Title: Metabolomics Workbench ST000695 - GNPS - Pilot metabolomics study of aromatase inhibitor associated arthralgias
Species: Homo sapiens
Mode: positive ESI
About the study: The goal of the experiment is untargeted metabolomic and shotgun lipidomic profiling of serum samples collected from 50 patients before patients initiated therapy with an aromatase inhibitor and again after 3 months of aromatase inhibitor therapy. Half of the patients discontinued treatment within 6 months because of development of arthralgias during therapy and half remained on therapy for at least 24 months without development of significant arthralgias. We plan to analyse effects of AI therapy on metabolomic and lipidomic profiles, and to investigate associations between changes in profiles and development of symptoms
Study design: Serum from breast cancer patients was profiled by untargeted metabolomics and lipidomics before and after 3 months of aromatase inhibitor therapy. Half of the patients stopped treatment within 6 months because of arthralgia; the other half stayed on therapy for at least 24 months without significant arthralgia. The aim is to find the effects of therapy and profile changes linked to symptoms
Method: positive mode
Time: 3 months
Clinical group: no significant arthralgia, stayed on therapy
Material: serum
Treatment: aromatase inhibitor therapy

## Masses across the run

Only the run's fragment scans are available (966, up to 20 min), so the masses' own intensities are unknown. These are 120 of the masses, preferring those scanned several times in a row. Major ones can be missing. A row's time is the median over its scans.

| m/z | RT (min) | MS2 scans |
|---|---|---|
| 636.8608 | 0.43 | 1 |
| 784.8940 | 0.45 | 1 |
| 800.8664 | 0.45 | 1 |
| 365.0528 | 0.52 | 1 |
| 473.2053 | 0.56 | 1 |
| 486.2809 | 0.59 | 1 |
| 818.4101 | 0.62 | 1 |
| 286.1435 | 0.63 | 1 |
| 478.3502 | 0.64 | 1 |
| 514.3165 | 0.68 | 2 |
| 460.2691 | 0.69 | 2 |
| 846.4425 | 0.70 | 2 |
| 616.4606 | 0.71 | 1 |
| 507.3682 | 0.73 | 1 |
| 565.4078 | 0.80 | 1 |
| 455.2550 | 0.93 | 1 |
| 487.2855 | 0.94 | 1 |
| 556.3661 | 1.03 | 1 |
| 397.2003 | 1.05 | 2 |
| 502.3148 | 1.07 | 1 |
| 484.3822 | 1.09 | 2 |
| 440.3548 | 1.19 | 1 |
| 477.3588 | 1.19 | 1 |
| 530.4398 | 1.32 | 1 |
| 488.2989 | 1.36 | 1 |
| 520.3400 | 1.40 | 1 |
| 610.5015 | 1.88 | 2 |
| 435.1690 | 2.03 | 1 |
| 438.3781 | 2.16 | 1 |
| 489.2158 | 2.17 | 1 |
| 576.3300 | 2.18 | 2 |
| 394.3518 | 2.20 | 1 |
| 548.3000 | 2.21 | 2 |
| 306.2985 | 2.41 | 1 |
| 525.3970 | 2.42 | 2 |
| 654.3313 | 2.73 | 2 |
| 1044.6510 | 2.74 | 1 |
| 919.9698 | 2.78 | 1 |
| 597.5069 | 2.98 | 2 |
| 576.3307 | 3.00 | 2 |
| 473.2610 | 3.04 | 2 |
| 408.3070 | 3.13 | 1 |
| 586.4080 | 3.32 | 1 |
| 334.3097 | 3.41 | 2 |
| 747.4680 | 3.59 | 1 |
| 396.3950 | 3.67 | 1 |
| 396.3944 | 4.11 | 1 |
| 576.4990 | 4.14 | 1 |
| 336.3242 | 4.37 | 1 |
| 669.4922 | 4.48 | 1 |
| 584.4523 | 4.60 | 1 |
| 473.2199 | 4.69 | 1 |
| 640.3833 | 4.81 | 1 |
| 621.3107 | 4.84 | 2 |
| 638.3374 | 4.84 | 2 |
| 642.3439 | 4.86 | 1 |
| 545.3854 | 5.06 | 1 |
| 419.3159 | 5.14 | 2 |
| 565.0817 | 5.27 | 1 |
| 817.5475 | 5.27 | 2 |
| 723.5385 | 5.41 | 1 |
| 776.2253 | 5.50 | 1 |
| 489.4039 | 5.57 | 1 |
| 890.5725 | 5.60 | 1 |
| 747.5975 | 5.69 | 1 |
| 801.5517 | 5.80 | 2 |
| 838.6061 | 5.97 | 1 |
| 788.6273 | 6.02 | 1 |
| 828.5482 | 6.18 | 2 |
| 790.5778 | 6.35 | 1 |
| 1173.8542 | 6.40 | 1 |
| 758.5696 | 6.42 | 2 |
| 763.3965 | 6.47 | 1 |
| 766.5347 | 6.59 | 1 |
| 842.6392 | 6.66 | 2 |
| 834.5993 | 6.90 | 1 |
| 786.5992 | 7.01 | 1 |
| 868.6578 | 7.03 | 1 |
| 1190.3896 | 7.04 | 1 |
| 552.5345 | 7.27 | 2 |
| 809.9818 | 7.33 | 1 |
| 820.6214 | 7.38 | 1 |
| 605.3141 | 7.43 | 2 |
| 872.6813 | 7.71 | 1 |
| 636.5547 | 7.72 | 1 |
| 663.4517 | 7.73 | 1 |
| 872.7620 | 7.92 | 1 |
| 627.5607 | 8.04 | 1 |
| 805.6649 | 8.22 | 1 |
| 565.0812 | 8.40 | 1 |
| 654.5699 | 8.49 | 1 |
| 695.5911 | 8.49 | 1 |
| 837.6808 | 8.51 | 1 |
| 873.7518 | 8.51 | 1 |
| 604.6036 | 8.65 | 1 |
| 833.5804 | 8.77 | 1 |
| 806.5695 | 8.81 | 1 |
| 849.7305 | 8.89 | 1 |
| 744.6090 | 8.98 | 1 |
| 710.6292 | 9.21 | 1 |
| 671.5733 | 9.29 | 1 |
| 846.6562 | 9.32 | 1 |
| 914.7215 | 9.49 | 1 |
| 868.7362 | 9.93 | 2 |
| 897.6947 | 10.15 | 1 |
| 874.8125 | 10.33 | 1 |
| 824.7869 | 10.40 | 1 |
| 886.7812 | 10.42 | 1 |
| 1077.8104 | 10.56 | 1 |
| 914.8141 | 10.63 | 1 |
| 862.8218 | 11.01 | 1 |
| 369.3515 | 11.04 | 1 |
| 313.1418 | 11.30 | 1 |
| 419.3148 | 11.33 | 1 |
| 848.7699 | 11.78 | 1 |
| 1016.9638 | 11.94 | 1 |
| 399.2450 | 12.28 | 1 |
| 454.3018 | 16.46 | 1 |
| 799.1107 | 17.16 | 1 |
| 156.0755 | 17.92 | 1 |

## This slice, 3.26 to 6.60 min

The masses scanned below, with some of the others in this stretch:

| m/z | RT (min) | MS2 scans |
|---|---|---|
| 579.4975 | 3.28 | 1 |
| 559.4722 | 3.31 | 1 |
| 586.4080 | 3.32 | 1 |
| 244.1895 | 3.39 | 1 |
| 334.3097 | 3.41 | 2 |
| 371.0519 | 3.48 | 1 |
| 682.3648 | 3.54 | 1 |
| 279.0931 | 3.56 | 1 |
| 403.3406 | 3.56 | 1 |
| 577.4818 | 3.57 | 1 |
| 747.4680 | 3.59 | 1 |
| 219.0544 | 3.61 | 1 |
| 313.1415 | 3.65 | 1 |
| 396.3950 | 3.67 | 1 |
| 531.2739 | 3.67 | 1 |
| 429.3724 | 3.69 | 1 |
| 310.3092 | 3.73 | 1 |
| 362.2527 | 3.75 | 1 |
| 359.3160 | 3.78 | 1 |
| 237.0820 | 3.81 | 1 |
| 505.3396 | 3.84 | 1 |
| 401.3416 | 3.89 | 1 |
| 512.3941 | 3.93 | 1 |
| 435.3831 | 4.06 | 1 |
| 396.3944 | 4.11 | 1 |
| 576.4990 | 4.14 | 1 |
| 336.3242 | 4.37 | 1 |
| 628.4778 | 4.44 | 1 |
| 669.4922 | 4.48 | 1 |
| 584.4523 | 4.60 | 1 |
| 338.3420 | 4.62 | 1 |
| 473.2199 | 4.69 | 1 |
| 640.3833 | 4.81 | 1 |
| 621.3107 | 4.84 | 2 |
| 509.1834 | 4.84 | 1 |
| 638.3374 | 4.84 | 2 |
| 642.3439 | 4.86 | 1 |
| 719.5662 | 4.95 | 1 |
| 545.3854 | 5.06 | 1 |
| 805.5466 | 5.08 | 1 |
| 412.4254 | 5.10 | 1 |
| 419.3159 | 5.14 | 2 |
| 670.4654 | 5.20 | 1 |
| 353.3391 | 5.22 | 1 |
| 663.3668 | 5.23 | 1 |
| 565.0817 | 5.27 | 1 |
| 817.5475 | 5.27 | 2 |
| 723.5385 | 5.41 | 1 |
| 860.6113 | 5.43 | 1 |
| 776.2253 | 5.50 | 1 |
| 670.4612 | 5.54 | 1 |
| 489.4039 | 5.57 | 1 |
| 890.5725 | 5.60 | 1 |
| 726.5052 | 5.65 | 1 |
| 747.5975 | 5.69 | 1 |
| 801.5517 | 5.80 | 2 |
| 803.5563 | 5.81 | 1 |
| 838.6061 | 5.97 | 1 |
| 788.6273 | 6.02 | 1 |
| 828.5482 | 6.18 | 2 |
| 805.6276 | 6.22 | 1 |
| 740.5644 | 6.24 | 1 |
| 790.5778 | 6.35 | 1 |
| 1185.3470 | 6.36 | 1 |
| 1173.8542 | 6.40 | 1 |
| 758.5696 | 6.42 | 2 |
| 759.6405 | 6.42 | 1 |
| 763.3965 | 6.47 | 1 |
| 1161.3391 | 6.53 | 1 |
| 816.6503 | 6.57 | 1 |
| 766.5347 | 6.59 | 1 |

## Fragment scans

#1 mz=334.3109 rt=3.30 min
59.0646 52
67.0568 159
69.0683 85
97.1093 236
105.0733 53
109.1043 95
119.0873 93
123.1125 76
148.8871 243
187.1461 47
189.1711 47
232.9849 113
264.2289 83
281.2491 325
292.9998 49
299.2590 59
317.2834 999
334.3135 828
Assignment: Ion formula probably C22H40NO+.

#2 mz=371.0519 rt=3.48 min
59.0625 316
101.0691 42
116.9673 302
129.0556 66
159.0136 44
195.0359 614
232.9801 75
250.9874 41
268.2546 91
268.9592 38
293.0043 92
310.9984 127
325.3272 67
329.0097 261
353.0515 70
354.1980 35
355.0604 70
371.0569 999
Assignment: Likely metal adduct ion. This scan alone may not settle the call. (p = 0.71)

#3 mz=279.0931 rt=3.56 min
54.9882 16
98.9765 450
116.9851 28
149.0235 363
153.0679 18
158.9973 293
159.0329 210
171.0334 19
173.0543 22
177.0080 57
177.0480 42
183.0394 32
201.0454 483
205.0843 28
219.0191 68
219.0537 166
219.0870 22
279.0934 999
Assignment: Ion formula C18H16OP+; adduct and structure open.

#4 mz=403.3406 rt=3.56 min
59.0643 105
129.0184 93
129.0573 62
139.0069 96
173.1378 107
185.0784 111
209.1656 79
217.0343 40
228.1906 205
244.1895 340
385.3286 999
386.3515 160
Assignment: Ion formula C23H47O5+; adduct and structure open. This scan alone may not settle the call.

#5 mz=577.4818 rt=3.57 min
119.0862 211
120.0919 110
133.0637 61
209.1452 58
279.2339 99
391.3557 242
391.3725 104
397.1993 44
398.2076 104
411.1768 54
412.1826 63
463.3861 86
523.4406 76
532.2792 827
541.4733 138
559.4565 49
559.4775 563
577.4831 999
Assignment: Ion formula probably C36H65O5+. This scan alone may not settle the call.

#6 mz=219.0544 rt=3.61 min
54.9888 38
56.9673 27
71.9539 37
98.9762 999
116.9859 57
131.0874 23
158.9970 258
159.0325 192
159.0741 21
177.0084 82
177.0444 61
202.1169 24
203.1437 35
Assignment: Likely metal adduct ion. (p = 0.60)

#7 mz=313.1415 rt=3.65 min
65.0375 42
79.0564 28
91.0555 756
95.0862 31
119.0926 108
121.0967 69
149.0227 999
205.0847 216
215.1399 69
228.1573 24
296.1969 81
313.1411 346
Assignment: Tentatively Benzyl butyl phthalate, CCCCOC(=O)c1ccccc1C(=O)OCc1ccccc1 or a related isomer (C19H20O4, [M+H]+). This scan alone may not settle the call. (p = 0.64).
Ranked candidates for C19H20O4 [M+H]+: Benzyl butyl phthalate, CCCCOC(=O)c1ccccc1C(=O)OCc1ccccc1, p=30%; something else, p=70%

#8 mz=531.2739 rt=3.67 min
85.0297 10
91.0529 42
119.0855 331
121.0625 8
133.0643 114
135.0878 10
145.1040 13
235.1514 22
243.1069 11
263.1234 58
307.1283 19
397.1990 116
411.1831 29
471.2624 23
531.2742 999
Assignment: Ion formula probably C33H39O6+. This ion alone may not settle the call. (p = 0.82)

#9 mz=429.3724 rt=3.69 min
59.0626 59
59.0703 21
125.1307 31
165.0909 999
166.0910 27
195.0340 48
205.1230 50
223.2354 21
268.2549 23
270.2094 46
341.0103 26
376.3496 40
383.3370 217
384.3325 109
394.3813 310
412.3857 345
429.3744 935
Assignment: Fragments: 205.1230 C13H17O2+, 165.0909 C10H13O2+. Ion formula probably C29H49O2+. (p = 0.56)

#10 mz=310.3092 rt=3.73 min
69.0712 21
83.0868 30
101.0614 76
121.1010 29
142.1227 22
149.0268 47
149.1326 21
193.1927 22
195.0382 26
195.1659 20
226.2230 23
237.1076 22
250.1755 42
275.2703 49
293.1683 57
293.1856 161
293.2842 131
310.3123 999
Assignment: Ion formula probably C20H40NO+.

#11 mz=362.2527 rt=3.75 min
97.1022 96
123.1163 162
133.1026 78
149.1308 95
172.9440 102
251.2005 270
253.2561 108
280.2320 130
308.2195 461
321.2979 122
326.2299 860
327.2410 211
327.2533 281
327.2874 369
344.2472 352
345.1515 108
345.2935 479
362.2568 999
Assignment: Ion formula C18H36NO6+; adduct and structure open. This scan alone may not settle the call.

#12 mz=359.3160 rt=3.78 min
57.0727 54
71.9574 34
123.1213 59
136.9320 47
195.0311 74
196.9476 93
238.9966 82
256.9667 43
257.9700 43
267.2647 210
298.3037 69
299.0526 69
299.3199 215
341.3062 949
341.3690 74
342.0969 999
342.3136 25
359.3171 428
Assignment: Ion formula C21H43O4+; adduct and structure open. This scan alone may not settle the call.

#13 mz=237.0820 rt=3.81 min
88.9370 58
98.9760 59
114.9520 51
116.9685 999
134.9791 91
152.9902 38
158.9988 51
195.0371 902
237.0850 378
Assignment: Likely inorganic or metal-containing ion. (p = 0.93)

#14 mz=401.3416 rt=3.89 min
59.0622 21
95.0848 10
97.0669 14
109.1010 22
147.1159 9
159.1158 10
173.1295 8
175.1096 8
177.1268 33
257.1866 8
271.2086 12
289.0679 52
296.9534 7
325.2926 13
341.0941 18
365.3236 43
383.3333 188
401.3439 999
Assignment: Ion formula C27H45O2+; adduct and structure open. This scan alone may not settle the call. (p = 0.97).
Ranked candidates: alfacalcidol, C=C1C(=CC=C2CCCC3(C)C2CCC3C(C)CCCC(C)C)CC(O)CC1O as [M+H]+, p=24%; 7-Dehydrocholesterol 5,6-oxide, CC(C)CCCC(C)C1CCC2C3=CC4OC45CC(O)CCC5(C)C3CCC21C as [M+H]+, p=10%; cholestan-6-oxo-3,5-diol (LMST01010126), CC(C)CCCC(C)C1CCC2C3CC(=O)C4(O)CC(O)CCC4(C)C3CCC12C as [M+H-H2O]+, p=7%; Cholesta-5,7-diene-1,3-diol, CC(C)CCCC(C)C1CCC2C3=CC=C4CC(O)CC(O)C4(C)C3CCC21C as [M+H]+, p=5%; something else, p=54%

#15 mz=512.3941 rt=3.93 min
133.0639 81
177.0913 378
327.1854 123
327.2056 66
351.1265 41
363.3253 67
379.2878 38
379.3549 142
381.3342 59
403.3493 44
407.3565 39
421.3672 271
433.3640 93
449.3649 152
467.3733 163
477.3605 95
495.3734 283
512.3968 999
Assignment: Likely formula C29H50O6 ([M+NH4]+, ion C29H54NO6+). This scan alone may not settle the call. (p = 0.82)

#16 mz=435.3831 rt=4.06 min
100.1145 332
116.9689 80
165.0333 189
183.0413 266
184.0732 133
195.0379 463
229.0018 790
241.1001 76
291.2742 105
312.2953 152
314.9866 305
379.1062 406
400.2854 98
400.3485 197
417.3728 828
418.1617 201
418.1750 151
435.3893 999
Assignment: Ion formula probably C28H51O3+.

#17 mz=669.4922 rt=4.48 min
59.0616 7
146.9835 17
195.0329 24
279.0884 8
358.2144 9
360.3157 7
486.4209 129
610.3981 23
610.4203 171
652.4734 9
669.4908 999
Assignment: Assigned ions: 652.4734 C35H68NNaO6P+, 610.4203 C32H62NNaO6P+. Likely formula C35H71N2O6P ([M+Na]+, ion C35H71N2NaO6P+). (p = 0.82) Class: Sphingolipids.

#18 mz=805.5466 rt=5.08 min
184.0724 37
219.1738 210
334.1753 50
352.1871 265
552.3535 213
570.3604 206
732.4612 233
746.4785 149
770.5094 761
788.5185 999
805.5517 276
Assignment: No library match. No formula scored well. Precursor loses H2O + NH3 to 770.5094, C3H9N to 746.4785.

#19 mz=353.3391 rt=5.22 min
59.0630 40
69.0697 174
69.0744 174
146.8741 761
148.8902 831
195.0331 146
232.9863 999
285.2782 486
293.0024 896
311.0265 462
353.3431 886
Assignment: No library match. No formula scored well. Precursor loses C5H8 to 285.2782. Small ions: 69.0697 C5H9+.

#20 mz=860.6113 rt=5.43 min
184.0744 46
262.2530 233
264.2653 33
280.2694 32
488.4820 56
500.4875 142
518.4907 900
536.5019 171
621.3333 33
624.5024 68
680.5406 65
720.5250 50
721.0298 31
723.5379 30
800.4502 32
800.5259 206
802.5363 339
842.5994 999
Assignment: Tentatively the lipid Hex2Cer 34:2;O2 (C46H85NO13, [M+H]+). (p = 0.80)

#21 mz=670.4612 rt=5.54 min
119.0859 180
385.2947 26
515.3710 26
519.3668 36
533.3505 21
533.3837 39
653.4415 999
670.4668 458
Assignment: Peaks explained: 653.4415 C40H61O7+, 119.0859 C9H11+. Likely formula C40H60O7 ([M+NH4]+, ion C40H64NO7+). (p = 0.79)

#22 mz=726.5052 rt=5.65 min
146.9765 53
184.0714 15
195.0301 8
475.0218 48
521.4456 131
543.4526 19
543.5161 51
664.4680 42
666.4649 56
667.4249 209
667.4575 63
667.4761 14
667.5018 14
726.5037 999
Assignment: Ion formula probably C38H74NNaO8P+. This ion alone may not settle the call. (p = 0.70)

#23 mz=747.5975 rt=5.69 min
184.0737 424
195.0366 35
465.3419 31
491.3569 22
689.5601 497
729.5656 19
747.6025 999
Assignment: Likely the lipid SM 36:1;O3 (C41H83N2O7P, [M+H]+). This scan alone may not settle the call. (p = 0.74)

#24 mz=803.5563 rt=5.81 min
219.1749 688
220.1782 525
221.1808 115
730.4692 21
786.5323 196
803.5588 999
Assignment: Ion formula probably C48H73N4O6+. What was isolated is the M+2 isotope of that ion. (p = 0.60)

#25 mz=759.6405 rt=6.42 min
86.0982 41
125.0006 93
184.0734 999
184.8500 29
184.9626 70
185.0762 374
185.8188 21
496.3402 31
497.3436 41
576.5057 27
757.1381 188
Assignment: Fragments: 184.0734 C5H15NO4P+, 125.0006 C2H6O4P+. sphingomyelin; SM 38:1;O2; C43H87N2O6P; [M+H]+.

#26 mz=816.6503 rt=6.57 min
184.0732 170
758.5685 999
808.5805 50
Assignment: Likely formula C46H90NO8P ([M+H]+, ion C46H91NO8P+). (p = 0.88) Class: Glycerophospholipids.

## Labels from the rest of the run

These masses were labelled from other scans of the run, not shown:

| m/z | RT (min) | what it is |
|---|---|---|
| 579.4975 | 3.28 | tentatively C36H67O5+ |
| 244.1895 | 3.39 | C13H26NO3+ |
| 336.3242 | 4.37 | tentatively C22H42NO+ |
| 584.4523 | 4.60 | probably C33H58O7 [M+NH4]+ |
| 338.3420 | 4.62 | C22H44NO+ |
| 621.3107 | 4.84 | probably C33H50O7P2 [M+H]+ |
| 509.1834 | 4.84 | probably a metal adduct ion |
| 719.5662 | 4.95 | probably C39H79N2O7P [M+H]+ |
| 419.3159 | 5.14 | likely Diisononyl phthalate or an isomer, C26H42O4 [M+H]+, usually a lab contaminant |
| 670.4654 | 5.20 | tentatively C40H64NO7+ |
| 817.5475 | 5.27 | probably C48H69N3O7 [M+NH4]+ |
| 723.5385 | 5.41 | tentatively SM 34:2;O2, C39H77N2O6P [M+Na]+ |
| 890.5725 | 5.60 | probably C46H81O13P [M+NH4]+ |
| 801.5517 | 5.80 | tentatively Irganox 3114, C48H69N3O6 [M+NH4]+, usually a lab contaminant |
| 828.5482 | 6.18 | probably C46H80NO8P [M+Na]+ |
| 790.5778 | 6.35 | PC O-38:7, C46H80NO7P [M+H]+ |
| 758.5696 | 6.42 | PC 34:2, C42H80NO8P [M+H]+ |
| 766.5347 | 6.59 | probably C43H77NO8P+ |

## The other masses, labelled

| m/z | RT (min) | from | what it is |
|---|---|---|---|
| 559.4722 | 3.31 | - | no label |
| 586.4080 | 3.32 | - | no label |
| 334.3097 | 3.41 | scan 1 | tentatively C22H40NO+ |
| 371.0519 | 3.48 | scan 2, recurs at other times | probably a metal adduct ion (perhaps background, or a peak's tail) |
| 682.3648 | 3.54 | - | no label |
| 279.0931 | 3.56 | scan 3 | probably C18H16OP+ |
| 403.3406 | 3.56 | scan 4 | probably C23H47O5+ |
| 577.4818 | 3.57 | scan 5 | tentatively C36H65O5+ |
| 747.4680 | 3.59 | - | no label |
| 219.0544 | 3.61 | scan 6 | probably a metal adduct ion |
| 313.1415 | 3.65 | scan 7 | tentatively Benzyl butyl phthalate or an isomer, C19H20O4 [M+H]+, usually a lab contaminant |
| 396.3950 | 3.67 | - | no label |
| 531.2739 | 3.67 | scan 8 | tentatively C33H39O6+ |
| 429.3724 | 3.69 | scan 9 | tentatively C29H49O2+ |
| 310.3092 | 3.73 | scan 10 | tentatively C20H40NO+ |
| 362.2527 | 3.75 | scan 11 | probably C18H36NO6+ |
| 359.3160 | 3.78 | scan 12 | probably C21H43O4+ |
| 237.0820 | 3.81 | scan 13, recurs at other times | probably an inorganic or metal-containing ion (perhaps background, or a peak's tail) |
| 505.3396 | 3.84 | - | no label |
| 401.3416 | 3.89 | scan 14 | probably C27H45O2+ |
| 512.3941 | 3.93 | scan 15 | probably C29H50O6 [M+NH4]+ |
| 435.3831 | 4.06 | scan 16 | tentatively C28H51O3+ |
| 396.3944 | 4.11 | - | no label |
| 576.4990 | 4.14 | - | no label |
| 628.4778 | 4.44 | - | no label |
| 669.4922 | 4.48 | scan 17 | probably C35H71N2O6P [M+Na]+ |
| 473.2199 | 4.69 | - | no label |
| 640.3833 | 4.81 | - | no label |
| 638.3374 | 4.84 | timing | probably [M+NH4]+ of the molecule that gives 621.3107 (C33H50O7P2) |
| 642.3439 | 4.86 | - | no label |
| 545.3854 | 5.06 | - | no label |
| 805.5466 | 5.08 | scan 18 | no label |
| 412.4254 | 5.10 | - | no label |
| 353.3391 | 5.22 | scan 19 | no label |
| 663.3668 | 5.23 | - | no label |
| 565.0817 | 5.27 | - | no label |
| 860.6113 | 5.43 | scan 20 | tentatively Hex2Cer 34:2;O2, C46H85NO13 [M+H]+ |
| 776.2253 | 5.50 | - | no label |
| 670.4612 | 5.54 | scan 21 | probably C40H60O7 [M+NH4]+ |
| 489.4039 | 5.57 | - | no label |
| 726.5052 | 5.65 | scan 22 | tentatively C38H74NNaO8P+ |
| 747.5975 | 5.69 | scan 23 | likely SM 36:1;O3, C41H83N2O7P [M+H]+ |
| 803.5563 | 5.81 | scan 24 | perhaps an isotope peak of C48H73N4O6+ |
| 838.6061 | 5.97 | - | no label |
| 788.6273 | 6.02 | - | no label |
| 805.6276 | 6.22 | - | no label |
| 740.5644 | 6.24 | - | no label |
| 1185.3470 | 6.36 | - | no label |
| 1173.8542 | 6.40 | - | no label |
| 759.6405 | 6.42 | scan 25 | SM 38:1;O2, C43H87N2O6P [M+H]+ |
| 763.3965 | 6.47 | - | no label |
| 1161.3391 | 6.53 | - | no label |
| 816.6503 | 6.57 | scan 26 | probably C46H90NO8P [M+H]+ |

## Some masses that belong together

- At 4.84 min, 2 masses probably come from one molecule, C33H50O7P2: 621.3107 [M+H]+ and 638.3374 [M+NH4]+.